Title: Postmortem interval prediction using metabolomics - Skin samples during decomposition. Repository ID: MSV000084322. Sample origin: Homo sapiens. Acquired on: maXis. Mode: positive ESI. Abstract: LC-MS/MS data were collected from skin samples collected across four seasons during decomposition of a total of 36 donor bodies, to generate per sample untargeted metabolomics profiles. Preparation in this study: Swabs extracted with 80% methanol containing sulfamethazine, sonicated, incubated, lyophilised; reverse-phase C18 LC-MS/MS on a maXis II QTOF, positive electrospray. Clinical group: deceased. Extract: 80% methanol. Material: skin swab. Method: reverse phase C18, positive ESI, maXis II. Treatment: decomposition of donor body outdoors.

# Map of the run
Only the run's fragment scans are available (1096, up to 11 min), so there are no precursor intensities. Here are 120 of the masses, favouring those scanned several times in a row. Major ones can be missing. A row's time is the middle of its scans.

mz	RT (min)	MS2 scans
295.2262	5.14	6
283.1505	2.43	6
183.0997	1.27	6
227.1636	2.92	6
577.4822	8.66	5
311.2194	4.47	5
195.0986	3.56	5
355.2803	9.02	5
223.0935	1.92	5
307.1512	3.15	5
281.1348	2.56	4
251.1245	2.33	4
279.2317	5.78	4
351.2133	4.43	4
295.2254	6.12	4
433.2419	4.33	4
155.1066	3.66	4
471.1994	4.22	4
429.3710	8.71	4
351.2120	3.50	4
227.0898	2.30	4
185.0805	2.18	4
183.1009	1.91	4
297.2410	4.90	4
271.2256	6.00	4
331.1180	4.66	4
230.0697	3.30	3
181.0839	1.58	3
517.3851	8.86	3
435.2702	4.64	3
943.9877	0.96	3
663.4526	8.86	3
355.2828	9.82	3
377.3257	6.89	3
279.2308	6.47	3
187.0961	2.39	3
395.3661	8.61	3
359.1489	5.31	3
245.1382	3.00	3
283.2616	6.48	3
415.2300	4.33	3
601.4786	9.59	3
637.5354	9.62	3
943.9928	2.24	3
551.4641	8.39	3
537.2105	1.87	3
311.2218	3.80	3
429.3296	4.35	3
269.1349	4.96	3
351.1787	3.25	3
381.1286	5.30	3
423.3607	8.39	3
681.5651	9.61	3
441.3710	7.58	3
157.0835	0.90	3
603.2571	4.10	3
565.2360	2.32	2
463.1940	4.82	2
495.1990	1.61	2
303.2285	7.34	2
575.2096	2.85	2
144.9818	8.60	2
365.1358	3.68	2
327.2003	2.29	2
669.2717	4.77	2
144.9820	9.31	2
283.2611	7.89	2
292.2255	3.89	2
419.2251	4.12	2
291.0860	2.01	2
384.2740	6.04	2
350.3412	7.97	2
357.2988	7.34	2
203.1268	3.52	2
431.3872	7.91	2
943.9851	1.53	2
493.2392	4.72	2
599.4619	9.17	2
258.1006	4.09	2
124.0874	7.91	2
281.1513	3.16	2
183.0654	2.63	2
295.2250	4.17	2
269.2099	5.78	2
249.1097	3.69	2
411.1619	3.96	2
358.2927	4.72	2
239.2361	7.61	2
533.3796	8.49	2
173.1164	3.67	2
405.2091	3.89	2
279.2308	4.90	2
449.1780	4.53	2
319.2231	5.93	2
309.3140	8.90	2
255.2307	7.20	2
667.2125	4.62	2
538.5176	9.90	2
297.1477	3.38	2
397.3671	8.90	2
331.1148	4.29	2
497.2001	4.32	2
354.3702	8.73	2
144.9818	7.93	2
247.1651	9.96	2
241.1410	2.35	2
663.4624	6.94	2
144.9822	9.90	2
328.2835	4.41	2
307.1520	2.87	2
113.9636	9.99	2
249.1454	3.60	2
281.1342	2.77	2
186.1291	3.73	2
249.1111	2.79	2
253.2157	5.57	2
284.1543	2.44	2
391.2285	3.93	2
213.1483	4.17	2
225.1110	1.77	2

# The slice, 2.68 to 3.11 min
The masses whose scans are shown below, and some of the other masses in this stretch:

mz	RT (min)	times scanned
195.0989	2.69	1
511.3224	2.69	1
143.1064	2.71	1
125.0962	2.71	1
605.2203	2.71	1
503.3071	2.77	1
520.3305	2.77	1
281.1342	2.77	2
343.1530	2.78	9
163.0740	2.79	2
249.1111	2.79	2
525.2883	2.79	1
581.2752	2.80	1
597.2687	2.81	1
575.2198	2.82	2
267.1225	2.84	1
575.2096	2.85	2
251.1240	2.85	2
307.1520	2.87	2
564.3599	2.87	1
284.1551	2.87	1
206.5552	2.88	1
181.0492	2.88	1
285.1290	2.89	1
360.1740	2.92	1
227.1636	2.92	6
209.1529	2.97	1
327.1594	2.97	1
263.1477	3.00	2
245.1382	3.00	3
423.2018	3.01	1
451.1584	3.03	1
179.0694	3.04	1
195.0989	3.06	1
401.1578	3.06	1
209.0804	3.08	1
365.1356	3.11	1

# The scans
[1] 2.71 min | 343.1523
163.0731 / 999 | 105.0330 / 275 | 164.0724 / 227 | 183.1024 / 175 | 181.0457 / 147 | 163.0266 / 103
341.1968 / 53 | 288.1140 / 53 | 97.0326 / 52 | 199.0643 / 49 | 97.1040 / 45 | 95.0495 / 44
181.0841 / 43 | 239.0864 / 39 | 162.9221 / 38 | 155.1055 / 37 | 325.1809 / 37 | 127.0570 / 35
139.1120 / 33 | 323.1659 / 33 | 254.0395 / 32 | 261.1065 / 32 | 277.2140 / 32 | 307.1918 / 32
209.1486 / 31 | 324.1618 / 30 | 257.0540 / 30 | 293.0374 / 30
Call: Ion formula probably C20H23O5+. Much of the strong signal is not assigned to this ion.

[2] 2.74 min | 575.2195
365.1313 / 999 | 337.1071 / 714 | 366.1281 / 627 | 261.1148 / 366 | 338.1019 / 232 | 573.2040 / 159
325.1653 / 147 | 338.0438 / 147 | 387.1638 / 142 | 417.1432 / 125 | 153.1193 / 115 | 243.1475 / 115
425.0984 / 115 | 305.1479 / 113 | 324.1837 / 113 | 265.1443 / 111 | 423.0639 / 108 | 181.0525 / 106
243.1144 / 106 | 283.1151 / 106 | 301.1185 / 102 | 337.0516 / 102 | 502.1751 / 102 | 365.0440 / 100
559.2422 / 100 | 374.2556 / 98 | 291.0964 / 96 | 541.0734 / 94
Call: Ion C31H36NaO9+, likely [M+Na]+ of C31H36O9; structure open. A better scan would help confirm this. Confidence 0.70.
Assigned peaks:
- 261.1148: C15H17O4+
- 265.1443: C15H21O4+
- 291.0964: C17H16NaO3+
- 301.1185: C19H18NaO2+
- 337.0516: C13H14NaO9+

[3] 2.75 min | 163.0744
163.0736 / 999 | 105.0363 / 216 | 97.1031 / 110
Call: Ion formula C10H11O2+; adduct and structure open. A better scan would help confirm this.

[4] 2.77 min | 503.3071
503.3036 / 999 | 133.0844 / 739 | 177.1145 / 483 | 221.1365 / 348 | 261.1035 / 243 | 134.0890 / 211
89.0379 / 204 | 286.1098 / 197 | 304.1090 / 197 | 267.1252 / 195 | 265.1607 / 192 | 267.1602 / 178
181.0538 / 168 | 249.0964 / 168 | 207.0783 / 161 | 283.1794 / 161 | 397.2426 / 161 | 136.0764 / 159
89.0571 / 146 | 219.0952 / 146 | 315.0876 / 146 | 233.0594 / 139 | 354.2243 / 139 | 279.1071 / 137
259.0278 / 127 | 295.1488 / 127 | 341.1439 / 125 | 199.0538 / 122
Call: Likely undecaethylene glycol, OCCOCCOCCOCCOCCOCCOCCOCCOCCOCCOCCO (C22H46O12, [M+H]+).

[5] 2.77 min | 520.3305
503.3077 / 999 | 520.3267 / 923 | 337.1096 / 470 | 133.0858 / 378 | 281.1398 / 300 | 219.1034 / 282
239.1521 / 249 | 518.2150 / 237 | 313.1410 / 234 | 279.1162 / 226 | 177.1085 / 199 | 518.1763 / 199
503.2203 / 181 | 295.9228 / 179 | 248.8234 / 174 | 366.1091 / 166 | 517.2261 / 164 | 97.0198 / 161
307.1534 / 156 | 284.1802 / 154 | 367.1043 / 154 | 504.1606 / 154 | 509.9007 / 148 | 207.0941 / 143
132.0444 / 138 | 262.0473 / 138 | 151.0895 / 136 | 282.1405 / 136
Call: Elutes with scan 4, and together they fit one molecule, C22H46O12, as [M+H]+ there and [M+NH4]+ here. So this ion is probably C22H50NO12+.

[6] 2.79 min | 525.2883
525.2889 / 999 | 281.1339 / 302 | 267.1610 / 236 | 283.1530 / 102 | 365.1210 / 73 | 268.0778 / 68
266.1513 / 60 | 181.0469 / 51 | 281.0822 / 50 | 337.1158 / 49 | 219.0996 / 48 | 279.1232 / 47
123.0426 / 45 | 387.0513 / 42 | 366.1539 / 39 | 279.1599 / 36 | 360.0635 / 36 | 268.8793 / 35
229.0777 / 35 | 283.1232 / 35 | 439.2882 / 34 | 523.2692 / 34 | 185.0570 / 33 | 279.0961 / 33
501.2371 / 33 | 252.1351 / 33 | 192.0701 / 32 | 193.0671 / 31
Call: Appears at about the same time as scan 4, and together they fit one molecule, C22H46O12, as [M+H]+ there and [M+Na]+ here. That would make the ion C22H46NaO12+.
Assigned peaks:
- 267.1610: C15H23O4+
- 439.2882: C21H43O9+ loss of CH3NaO3
- 525.2889: C22H46NaO12+ precursor

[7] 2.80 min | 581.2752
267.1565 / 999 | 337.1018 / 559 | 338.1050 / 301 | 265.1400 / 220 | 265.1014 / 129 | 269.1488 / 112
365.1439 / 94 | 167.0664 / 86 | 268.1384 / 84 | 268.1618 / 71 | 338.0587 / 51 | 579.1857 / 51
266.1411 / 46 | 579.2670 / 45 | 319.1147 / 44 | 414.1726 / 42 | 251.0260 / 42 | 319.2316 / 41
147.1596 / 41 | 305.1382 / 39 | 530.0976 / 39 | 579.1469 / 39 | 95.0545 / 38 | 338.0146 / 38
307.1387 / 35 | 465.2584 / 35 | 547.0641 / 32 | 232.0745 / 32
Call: Ion C31H42NaO9+, likely [M+Na]+ of C31H42O9; structure open. A better scan would help confirm this. Confidence 0.71.
Assigned peaks:
- 167.0664: C7H12NaO3+
- 265.1400: C13H22NaO4+
- 269.1488: C16H22NaO2+
- 337.1018: C18H18NaO5+

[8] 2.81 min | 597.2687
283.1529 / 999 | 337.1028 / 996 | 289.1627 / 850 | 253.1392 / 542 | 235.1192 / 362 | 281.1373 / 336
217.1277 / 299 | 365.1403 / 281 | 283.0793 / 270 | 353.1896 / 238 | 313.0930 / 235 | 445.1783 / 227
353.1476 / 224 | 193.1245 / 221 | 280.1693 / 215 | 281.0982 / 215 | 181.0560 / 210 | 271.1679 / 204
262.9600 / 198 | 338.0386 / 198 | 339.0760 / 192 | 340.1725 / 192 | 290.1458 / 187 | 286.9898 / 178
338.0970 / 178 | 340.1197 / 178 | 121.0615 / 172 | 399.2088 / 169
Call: Ion formula C26H45O15+; adduct and structure open. A better scan would help confirm this.

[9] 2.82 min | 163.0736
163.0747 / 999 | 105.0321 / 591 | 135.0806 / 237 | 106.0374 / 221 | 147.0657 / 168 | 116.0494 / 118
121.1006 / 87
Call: Ion formula C10H11O2+; adduct and structure open. A better scan would help confirm this. Confidence 0.97.
Possible structures for C10H10O2 [M+H]+ (probability):
- Benzoylacetone, CC(=O)CC(=O)c1ccccc1 (0.45)
- Allyl benzoate, C=CCOC(=O)c1ccccc1 (0.12)
- something else (0.43)
Assigned peaks:
- 105.0321: C7H5O+ loss of C3H6O
- 135.0806: C9H11O+ loss of CO
- 163.0747: C10H11O2+ precursor

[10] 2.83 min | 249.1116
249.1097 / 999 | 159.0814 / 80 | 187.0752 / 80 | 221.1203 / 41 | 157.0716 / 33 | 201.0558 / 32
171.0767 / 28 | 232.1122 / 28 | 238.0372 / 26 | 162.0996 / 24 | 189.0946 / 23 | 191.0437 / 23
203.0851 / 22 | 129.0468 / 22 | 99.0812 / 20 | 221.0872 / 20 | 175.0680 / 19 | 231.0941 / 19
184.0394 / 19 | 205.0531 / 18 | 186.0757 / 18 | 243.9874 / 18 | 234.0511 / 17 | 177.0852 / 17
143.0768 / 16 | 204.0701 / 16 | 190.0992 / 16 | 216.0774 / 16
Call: Ion formula probably C14H17O4+.

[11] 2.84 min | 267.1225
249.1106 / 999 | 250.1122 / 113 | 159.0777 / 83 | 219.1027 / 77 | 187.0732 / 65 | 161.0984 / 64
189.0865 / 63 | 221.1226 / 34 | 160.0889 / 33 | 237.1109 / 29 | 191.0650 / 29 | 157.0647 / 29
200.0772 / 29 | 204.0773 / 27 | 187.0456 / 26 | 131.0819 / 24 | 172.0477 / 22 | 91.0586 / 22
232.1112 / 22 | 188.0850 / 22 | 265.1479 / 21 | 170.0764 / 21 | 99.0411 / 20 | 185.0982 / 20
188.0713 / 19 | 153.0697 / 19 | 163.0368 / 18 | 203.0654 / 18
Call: Ion formula probably C15H15N4O+. A better scan would help confirm this.

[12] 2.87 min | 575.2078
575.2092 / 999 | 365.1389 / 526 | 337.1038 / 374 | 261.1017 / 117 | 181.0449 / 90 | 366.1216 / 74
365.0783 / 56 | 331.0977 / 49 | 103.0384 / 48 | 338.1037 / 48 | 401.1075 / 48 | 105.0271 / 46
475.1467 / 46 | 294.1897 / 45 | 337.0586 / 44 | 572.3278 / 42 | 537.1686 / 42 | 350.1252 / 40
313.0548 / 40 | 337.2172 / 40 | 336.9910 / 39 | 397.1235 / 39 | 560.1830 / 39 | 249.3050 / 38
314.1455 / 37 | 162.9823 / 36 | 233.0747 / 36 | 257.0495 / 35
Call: Ion formula probably C27H36NaO12+. A better scan would help confirm this. Confidence 0.79.
Assigned peaks:
- 103.0384: C4H7O3+
- 257.0495: C7H13O10+
- 331.0977: C12H20NaO9+
- 337.0586: C15H13O9+
- 337.1038: C18H18NaO5+
- 397.1235: C20H22NaO7+
- 575.2092: C27H36NaO12+ precursor

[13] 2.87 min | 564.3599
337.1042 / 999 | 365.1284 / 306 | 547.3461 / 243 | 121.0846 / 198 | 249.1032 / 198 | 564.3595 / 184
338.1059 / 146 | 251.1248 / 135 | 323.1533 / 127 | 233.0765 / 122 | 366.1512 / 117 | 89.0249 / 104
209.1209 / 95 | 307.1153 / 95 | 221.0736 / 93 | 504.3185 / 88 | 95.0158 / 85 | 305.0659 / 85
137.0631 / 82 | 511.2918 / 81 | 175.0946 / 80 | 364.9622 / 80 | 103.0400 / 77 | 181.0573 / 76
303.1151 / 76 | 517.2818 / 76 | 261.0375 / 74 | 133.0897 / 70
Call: Ion formula probably C24H54NO13+. A better scan would help confirm this. Much of the strong signal is not assigned to this ion.

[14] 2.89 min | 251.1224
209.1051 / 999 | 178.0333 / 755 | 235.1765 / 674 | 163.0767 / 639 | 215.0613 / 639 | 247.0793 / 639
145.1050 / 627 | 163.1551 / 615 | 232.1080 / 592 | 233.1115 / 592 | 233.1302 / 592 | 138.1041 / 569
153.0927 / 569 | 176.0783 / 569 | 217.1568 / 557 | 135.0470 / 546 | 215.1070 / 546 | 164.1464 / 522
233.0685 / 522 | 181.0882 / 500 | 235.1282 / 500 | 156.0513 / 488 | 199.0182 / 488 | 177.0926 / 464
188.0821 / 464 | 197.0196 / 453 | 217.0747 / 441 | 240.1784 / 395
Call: Neutral losses: H2O to 233.1115. No formula scored well. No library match.

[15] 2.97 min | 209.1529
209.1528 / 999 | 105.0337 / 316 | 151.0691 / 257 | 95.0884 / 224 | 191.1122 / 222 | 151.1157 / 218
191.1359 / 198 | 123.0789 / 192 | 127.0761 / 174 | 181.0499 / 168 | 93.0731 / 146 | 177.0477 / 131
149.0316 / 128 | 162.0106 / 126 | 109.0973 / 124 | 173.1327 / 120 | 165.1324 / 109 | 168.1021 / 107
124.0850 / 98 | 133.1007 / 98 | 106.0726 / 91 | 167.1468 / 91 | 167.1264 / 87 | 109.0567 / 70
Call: Ion formula probably C13H21O2+.

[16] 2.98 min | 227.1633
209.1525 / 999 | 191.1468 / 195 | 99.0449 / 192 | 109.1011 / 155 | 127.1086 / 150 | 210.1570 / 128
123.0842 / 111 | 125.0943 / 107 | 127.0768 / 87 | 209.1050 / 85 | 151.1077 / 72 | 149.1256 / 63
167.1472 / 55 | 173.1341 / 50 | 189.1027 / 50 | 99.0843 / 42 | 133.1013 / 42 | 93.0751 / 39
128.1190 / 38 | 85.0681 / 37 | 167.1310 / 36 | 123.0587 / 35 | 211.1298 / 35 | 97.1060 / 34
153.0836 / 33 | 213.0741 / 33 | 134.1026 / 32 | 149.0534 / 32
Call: Neutral losses: H2O to 209.1525. Formula candidates: C13H23O3+, score 0.90. Top candidate: [M+H]+ of C13H22O3. Under C13H23O3+: assigned ions: 209.1525 C13H21O2+, 173.1341 C13H17+, 133.1013 C10H13+, 127.0768 C7H11O2+, 109.1011 C8H13+, 99.0449 C5H7O2+. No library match.

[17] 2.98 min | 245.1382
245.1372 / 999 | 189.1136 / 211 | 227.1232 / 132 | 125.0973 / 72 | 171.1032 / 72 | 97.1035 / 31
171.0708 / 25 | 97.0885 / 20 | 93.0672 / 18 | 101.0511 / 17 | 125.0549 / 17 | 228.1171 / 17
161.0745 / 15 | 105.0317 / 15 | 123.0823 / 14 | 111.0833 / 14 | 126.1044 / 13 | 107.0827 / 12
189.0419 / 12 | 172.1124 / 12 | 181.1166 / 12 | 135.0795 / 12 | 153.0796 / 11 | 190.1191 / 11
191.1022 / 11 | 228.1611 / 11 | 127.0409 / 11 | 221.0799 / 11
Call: Ion formula C12H21O5+; adduct and structure open. A better scan would help confirm this. Confidence 0.97.
Assigned peaks:
- 123.0823: C8H11O+
- 125.0973: C8H13O+
- 135.0795: C9H11O+
- 171.1032: C9H15O3+ loss of C3H6O2
- 189.1136: C9H17O4+ loss of C3H4O
- 245.1372: C12H21O5+ precursor

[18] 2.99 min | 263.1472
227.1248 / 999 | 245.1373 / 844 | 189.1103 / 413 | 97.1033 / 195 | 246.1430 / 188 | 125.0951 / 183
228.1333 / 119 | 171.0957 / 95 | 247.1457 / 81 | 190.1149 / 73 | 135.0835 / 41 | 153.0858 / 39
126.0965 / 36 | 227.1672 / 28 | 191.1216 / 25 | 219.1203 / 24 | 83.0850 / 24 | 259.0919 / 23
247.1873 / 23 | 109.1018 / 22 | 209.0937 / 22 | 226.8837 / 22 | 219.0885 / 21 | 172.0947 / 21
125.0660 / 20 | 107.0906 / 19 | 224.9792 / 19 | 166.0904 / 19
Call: Ion C12H23O6+, likely [M+H]+ of C12H22O6; structure open. A better scan would help confirm this. Confidence 0.93.
Assigned peaks:
- 125.0951: C8H13O+
- 189.1103: C9H17O4+ loss of C3H6O2
- 245.1373: C12H21O5+ loss of H2O

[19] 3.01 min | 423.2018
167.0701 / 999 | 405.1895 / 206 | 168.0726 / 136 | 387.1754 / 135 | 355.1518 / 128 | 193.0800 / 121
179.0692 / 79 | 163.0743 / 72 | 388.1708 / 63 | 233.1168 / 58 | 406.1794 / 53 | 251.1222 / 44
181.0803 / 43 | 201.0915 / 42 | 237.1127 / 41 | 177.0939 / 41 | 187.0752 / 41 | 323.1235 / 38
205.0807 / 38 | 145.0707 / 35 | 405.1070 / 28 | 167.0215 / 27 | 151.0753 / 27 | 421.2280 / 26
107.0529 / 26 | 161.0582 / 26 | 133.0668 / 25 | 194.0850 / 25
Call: [M+H]+ of C22H30O8; best candidate, uncertain: 5,5'-Dimethoxysecoisolariciresinol, COc1cc(CC(CO)C(CO)Cc2cc(OC)c(O)c(OC)c2)cc(OC)c1O. Confidence 0.56. Likely class: Dibenzylbutane lignans.
Possible structures for C22H30O8 [M+H]+ (probability):
- 5,5'-Dimethoxysecoisolariciresinol, COc1cc(CC(CO)C(CO)Cc2cc(OC)c(O)c(OC)c2)cc(OC)c1O (0.56)
- something else (0.44)
Assigned peaks:
- 163.0743: C10H11O2+
- 167.0701: C9H11O3+
- 179.0692: C10H11O3+
- 187.0752: C12H11O2+
- 201.0915: C13H13O2+
- 233.1168: C14H17O3+
- 237.1127: C13H17O4+
- 355.1518: C21H23O5+
- 405.1895: C22H29O7+ loss of H2O

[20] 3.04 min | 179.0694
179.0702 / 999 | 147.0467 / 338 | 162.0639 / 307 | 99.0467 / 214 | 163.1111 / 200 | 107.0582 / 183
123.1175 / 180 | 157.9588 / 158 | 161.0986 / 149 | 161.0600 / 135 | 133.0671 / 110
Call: Ion C10H11O3+, likely [M+H]+ of C10H10O3; structure open. Much of the strong signal is not assigned to this ion.

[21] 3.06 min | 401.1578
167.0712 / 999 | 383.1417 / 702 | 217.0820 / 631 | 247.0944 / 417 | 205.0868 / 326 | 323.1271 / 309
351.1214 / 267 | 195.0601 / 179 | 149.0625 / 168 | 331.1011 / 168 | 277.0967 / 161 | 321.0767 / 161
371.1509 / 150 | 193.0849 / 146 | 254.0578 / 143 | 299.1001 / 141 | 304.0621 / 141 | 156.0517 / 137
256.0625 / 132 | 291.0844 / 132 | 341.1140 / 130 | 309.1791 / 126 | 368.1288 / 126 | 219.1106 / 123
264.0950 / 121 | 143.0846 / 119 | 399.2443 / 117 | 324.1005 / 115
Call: Ion formula probably C22H25O7+.

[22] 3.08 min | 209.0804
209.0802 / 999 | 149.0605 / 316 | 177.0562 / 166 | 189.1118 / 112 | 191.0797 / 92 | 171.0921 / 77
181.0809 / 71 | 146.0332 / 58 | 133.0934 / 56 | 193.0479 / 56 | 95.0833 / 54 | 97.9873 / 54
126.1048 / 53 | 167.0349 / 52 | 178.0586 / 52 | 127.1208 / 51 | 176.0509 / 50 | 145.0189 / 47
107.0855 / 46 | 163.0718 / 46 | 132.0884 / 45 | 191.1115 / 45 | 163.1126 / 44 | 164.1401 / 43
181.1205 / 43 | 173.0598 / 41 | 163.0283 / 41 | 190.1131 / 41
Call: Ion formula C11H13O4+; adduct and structure open.

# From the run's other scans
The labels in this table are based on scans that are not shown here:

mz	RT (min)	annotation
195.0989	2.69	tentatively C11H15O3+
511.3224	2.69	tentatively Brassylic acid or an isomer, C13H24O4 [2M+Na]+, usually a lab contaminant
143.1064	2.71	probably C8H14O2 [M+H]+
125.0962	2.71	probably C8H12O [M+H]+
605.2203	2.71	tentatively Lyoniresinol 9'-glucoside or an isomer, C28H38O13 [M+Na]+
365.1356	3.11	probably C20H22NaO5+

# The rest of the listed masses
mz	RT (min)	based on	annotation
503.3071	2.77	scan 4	likely undecaethylene glycol, C22H46O12 [M+H]+, usually a lab contaminant
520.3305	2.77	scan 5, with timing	probably [M+NH4]+ of the molecule that gives 503.3071 (likely undecaethylene glycol), usually a lab contaminant
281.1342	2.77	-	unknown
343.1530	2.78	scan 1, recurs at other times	tentatively C20H23O5+ (the spectrum may be mixed) (perhaps background, or a peak's tail)
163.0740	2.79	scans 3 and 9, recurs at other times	probably C10H11O2+ (perhaps background, or a peak's tail)
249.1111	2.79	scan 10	tentatively C14H17O4+
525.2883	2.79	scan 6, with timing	probably [M+Na]+ of the molecule that gives 503.3071 (likely undecaethylene glycol), usually a lab contaminant
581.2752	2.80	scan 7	probably C31H42O9 [M+Na]+
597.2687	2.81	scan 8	probably C26H45O15+
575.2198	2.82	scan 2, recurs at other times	probably C31H36O9 [M+Na]+ (perhaps background, or a peak's tail)
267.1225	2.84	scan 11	tentatively C15H15N4O+
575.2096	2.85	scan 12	tentatively C27H36NaO12+
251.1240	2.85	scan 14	unknown
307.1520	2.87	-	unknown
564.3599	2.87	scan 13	tentatively C24H54NO13+ (the spectrum may be mixed)
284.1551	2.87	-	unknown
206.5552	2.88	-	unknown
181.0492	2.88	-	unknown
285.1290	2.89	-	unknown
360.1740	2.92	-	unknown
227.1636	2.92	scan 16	unknown
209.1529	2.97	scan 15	tentatively C13H21O2+
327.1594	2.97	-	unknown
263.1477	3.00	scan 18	probably C12H22O6 [M+H]+
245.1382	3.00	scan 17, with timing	probably [M+H-H2O]+ of the molecule that gives 263.1477 (C12H22O6)
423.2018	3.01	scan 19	tentatively 5,5'-Dimethoxysecoisolariciresinol, C22H30O8 [M+H]+
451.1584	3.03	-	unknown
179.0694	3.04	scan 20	probably C10H10O3 [M+H]+ (the spectrum may be mixed)
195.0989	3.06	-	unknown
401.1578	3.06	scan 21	tentatively C22H25O7+
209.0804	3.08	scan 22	probably C11H13O4+

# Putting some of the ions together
- At 2.77 min, 3 masses probably come from one molecule, likely undecaethylene glycol (C22H46O12), usually a lab contaminant: 503.3071 [M+H]+, 525.2883 [M+Na]+ and 520.3305 [M+NH4]+.
- At 3.00 min, 2 masses probably come from one molecule, C12H22O6: 263.1477 [M+H]+ and 245.1382 [M+H-H2O]+.